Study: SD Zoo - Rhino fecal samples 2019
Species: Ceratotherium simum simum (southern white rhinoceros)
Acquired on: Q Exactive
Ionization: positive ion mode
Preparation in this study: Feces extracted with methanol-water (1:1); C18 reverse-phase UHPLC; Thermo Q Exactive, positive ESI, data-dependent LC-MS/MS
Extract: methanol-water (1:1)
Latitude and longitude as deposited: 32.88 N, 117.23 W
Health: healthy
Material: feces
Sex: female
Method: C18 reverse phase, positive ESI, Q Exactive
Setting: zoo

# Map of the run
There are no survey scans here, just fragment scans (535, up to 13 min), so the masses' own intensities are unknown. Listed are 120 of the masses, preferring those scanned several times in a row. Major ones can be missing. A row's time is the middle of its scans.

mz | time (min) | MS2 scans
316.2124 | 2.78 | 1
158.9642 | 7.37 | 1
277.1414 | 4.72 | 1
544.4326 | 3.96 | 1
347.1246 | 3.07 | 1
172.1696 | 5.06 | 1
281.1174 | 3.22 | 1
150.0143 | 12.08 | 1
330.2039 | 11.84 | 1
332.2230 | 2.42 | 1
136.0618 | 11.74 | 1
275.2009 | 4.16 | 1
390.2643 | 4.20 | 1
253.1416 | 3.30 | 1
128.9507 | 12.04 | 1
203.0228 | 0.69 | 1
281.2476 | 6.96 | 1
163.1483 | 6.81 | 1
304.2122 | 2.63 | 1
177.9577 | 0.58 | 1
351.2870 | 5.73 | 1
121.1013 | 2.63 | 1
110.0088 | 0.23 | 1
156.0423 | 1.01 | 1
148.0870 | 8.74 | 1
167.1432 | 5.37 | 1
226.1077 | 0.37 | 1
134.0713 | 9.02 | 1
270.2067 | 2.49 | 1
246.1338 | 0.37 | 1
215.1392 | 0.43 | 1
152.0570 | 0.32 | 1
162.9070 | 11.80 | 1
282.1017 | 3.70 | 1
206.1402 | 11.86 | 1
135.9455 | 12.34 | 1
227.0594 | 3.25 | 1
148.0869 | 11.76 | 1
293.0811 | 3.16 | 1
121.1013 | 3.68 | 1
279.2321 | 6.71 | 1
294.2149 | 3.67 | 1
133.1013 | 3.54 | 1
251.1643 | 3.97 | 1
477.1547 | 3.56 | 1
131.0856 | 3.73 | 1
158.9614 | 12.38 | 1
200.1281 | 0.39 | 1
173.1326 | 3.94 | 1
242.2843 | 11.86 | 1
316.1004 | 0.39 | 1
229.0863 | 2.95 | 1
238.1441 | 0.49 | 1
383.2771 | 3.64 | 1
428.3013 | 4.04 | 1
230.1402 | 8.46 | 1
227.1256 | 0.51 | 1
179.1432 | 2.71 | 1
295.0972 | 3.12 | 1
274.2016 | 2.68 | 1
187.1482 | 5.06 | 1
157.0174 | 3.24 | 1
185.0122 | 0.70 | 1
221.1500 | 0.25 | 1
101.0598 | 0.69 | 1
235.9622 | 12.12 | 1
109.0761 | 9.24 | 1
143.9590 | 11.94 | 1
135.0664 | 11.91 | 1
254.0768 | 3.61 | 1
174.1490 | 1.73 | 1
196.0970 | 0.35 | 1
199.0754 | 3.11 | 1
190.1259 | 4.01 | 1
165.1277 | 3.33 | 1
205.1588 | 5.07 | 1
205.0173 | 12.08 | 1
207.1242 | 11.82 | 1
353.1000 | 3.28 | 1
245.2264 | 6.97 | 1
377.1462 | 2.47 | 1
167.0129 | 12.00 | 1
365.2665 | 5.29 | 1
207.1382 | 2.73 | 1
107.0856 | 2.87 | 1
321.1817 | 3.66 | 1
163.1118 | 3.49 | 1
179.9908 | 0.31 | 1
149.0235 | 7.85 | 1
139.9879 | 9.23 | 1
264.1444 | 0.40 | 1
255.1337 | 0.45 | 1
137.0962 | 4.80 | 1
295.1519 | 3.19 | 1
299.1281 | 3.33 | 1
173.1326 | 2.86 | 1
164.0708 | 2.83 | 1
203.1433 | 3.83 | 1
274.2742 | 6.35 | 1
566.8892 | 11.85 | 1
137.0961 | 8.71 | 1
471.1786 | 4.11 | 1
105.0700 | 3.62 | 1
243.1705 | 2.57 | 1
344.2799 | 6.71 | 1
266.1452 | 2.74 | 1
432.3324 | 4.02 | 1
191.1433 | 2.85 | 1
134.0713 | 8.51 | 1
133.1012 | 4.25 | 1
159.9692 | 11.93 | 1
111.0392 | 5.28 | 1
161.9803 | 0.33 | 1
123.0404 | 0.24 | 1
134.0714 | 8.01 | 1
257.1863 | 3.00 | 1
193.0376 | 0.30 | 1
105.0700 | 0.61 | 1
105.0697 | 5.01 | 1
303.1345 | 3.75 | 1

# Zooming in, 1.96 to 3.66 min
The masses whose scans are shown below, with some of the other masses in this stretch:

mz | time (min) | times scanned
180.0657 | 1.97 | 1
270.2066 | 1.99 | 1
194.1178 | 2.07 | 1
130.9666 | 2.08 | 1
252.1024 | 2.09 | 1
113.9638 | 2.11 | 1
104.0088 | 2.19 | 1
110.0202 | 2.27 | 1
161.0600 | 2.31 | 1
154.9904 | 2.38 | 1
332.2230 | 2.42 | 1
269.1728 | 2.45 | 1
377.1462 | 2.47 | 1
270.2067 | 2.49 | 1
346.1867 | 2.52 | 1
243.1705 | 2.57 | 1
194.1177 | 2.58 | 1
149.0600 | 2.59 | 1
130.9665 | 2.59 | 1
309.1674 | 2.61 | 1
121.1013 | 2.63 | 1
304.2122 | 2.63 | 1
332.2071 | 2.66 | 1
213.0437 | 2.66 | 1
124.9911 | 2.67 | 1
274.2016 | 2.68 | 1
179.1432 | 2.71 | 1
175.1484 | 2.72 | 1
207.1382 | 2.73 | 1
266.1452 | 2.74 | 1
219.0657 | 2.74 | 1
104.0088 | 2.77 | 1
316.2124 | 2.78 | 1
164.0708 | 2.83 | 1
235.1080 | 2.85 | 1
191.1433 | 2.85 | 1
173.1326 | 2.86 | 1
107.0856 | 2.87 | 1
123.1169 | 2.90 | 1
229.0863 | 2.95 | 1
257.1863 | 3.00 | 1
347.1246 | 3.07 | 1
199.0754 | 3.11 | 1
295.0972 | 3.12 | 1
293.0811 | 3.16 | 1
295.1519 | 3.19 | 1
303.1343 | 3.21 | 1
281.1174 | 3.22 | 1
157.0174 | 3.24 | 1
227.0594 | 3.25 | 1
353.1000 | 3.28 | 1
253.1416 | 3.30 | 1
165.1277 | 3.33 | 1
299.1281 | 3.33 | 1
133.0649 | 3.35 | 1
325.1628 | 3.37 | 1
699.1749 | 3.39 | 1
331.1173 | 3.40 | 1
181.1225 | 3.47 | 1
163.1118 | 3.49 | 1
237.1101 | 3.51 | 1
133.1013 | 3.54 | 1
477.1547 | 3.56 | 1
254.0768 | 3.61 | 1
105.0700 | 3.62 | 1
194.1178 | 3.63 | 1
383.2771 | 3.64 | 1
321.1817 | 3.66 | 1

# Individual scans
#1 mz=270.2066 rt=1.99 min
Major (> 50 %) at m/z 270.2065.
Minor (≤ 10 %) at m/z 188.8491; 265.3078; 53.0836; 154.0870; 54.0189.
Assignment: Best ion formula, uncertain: C15H28NO3+.

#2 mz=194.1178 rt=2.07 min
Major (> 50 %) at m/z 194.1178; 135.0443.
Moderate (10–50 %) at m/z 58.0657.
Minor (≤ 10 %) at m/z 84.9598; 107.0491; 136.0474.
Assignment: Tentatively (4-carboxyphenyl)methyl-trimethylazanium, C[N+](C)(C)Cc1ccc(C(=O)O)cc1 (C11H16NO2, [M]+). Estimated probability 0.57.
Ranked candidates for C11H16NO2 [M]+:
- (4-carboxyphenyl)methyl-trimethylazanium, C[N+](C)(C)Cc1ccc(C(=O)O)cc1 57%
- (3-carboxyphenyl)methyl-trimethylazanium, C[N+](C)(C)Cc1cccc(C(=O)O)c1 6%
- none of these 37%

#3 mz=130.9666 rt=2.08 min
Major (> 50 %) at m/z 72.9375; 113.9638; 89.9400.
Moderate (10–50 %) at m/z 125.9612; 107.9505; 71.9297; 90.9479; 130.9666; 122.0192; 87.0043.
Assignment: Likely iron adduct ion: FeC2H5NO2+. Estimated probability 0.97.

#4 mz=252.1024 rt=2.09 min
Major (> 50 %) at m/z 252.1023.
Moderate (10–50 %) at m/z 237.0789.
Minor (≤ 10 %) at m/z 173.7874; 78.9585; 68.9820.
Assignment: Best ion formula, uncertain: C16H14NO2+. This scan alone may not settle the call. Estimated probability 0.77.

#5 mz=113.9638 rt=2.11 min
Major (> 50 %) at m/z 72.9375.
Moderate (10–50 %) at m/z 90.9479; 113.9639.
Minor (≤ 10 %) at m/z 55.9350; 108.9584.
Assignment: Reads as inorganic or metal-containing ion. Estimated probability 0.80.

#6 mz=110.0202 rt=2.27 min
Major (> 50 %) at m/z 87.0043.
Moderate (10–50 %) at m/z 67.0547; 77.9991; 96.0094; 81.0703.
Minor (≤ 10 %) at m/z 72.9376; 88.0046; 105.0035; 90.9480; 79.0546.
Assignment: Reads as inorganic or metal-containing ion. This scan alone may not settle the call. Estimated probability 0.90.

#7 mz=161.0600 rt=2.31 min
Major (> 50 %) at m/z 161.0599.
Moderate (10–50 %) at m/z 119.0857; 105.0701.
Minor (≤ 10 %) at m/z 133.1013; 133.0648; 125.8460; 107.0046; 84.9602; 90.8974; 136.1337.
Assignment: Composition C10H9O2+; not identified further.

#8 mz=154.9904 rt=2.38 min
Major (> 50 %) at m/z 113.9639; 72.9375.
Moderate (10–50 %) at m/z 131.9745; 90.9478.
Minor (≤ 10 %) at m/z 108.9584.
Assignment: Reads as inorganic or metal-containing ion. Estimated probability 0.80.

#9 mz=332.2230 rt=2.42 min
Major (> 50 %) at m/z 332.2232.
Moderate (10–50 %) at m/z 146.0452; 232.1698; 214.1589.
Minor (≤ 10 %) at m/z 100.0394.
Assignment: Best ion formula, uncertain: C20H30NO3+. This scan alone may not settle the call. Estimated probability 0.80.

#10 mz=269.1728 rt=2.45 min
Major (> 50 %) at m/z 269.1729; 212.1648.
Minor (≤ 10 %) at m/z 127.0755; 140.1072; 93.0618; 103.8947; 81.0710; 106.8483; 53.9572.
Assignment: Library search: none. Formula: undetermined.

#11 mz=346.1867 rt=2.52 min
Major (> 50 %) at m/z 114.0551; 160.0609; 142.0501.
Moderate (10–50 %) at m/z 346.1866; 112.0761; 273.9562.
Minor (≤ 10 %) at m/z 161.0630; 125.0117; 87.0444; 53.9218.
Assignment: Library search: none. Formula: undetermined. Fragments with one fitting formula: 160.0609 C6H10NO4+, 142.0501 C6H8NO3+, 114.0551 C5H8NO2+, 112.0761 C6H10NO+, 87.0444 C4H7O2+.

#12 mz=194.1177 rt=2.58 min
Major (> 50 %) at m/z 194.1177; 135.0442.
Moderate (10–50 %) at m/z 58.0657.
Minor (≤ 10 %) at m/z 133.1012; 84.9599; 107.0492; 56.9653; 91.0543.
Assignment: Fragment formulas: 135.0442 C8H7O2+, 133.1012 C10H13+, 107.0492 C7H7O+, 58.0657 C3H8N+. Tentatively (4-carboxyphenyl)methyl-trimethylazanium, C[N+](C)(C)Cc1ccc(C(=O)O)cc1 (C11H16NO2, [M]+). Estimated probability 0.56.
Ranked candidates for C11H16NO2 [M]+:
- (4-carboxyphenyl)methyl-trimethylazanium, C[N+](C)(C)Cc1ccc(C(=O)O)cc1 56%
- (3-carboxyphenyl)methyl-trimethylazanium, C[N+](C)(C)Cc1cccc(C(=O)O)c1 6%
- none of these 38%

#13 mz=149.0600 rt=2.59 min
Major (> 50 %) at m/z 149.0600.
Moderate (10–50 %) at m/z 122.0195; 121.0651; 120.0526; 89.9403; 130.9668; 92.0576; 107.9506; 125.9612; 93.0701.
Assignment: Fragments: 121.0651 C8H9O+, 93.0701 C7H9+. Composition C9H9O2+; not identified further.

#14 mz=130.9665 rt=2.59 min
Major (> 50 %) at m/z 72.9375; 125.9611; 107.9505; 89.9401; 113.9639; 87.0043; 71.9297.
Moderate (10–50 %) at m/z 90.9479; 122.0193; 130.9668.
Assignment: Likely iron adduct ion: FeC2H5NO2+. Estimated probability 0.97.

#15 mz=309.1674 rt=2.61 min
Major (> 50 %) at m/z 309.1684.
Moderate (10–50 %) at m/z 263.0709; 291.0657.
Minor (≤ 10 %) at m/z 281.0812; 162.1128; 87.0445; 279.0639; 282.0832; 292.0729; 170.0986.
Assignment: Composition C15H26NaO5+; not identified further. This ion alone may not settle the call.

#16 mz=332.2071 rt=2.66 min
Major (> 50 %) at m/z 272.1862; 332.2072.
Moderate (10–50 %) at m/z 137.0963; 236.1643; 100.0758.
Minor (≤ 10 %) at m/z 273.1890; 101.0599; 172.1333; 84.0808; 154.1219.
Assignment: Fragments: 272.1862 C14H26NO4+, 137.0963 C9H13O+. Ion C16H30NO6+, likely [M+H]+ of C16H29NO6; structure open. Estimated probability 0.78.

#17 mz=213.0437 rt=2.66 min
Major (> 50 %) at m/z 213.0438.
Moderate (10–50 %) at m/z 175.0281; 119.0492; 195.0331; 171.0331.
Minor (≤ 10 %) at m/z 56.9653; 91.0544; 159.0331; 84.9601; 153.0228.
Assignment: Likely calcium adduct ion: CaC8H13O4+. Estimated probability 0.94.

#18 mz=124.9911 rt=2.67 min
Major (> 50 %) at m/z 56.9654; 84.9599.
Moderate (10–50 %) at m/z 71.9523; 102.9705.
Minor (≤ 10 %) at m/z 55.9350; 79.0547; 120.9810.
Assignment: Reads as inorganic or metal-containing ion. Estimated probability 0.80.

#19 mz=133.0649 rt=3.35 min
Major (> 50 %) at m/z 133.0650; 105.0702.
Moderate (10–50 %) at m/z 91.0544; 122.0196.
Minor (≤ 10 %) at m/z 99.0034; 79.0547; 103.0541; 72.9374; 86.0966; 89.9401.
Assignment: Assigned ions: 105.0702 C8H9+, 103.0541 C8H7+, 91.0544 C7H7+, 79.0547 C6H7+. Composition C9H9O+; not identified further. Estimated probability 1.00.

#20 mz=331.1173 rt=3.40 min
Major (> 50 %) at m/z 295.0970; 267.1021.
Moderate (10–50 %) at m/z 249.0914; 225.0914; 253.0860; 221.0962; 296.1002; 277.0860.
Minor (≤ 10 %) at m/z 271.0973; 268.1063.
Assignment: Ion C18H19O6+, likely [M+H]+ of C18H18O6; structure open. Estimated probability 0.91.
Ranked candidates for C18H18O6 [M+H]+:
- O=C(O)CCc1ccc(O)c(-c2cc(CCC(=O)O)ccc2O)c1 26%
- O=C(O)CCc1ccc(Oc2cc(CCC(=O)O)ccc2O)cc1 8%
- none of these 66%

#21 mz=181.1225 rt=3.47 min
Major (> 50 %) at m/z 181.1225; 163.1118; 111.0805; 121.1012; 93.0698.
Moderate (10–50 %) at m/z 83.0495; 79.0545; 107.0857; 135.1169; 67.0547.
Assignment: Composition C11H17O2+; not identified further. Estimated probability 1.00.

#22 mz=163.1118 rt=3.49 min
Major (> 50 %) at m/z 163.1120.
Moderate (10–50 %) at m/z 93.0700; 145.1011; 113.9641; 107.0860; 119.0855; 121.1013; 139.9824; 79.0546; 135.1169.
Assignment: Fragment formulas: 145.1011 C11H13+, 121.1013 C9H13+, 119.0855 C9H11+, 107.0860 C8H11+, 93.0700 C7H9+, 79.0546 C6H7+. Composition C11H15O+; not identified further. Estimated probability 1.00.

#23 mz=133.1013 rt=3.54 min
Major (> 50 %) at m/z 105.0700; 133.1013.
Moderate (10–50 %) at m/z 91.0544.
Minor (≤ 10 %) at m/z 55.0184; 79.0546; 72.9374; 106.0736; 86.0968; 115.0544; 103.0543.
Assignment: Composition C10H13+; not identified further. Estimated probability 1.00.

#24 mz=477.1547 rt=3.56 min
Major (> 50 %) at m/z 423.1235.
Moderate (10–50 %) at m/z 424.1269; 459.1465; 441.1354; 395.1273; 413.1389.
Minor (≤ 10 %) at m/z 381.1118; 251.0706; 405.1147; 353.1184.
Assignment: Composition C27H25O8+; not identified further. Estimated probability 0.92.

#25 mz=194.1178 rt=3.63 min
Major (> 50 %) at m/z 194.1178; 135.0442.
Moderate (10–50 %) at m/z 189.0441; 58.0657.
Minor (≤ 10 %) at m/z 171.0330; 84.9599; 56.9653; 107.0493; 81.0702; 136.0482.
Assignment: Fragment formulas: 135.0442 C8H7O2+, 107.0493 C7H7O+, 58.0657 C3H8N+. Composition C11H16NO2+; not identified further. Estimated probability 1.00.

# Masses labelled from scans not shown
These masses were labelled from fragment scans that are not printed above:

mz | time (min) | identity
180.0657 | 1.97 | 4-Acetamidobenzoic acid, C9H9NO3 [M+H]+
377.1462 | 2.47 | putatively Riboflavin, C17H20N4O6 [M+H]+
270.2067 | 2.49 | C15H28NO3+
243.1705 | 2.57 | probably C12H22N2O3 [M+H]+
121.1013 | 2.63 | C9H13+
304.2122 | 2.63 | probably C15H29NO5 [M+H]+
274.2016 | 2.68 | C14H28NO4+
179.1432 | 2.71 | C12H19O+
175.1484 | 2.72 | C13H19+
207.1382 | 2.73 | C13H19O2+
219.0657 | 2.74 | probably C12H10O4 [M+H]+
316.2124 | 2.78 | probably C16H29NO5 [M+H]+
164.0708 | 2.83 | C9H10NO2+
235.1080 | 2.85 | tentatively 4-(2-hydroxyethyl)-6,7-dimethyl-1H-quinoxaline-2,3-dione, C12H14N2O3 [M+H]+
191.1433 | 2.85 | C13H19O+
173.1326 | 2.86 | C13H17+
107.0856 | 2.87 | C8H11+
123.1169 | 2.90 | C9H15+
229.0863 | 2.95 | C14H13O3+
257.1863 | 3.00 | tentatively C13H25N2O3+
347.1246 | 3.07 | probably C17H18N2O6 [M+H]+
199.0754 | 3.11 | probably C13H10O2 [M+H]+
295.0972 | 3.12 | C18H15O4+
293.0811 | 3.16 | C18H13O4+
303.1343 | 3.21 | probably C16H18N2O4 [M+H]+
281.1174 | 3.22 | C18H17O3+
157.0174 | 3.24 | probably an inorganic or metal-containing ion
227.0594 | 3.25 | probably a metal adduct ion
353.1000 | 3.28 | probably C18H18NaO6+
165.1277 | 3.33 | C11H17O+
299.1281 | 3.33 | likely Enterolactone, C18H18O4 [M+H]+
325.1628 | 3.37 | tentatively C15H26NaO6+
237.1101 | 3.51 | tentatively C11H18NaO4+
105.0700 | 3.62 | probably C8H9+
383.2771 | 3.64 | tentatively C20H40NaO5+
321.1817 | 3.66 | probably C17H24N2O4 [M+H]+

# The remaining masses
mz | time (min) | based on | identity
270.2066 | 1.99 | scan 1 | tentatively C15H28NO3+
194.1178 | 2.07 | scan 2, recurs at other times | tentatively (4-carboxyphenyl)methyl-trimethylazanium, C11H16NO2 [M]+, usually a lab contaminant (perhaps background, or a peak's tail)
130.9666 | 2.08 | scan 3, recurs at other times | probably an iron adduct ion (perhaps background, or a peak's tail)
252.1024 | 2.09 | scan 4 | tentatively C16H14NO2+
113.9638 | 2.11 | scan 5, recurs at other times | probably an inorganic or metal-containing ion (perhaps background, or a peak's tail)
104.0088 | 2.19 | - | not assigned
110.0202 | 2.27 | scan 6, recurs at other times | probably an inorganic or metal-containing ion (perhaps background, or a peak's tail)
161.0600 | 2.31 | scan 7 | probably C10H9O2+
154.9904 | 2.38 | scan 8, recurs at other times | probably an inorganic or metal-containing ion (perhaps background, or a peak's tail)
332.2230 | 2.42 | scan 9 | tentatively C20H30NO3+
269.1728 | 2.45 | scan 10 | not assigned
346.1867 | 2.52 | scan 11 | not assigned
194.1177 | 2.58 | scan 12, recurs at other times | tentatively (4-carboxyphenyl)methyl-trimethylazanium, C11H16NO2 [M]+, usually a lab contaminant (perhaps background, or a peak's tail)
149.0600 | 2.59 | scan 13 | probably C9H9O2+
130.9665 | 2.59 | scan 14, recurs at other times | probably an iron adduct ion (perhaps background, or a peak's tail)
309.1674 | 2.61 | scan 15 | probably C15H26NaO5+
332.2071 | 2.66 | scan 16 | probably C16H29NO6 [M+H]+
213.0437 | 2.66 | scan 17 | probably a calcium adduct ion
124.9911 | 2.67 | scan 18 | probably an inorganic or metal-containing ion
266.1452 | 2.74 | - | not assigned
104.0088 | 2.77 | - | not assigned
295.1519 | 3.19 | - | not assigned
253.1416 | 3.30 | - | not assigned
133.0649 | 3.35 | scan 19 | C9H9O+
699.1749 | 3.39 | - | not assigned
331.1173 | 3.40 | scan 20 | probably C18H18O6 [M+H]+
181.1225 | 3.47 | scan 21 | C11H17O2+
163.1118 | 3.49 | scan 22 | C11H15O+
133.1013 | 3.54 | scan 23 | C10H13+
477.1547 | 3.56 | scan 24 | C27H25O8+
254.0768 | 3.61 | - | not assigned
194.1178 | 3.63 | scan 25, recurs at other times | C11H16NO2+ (perhaps background, or a peak's tail)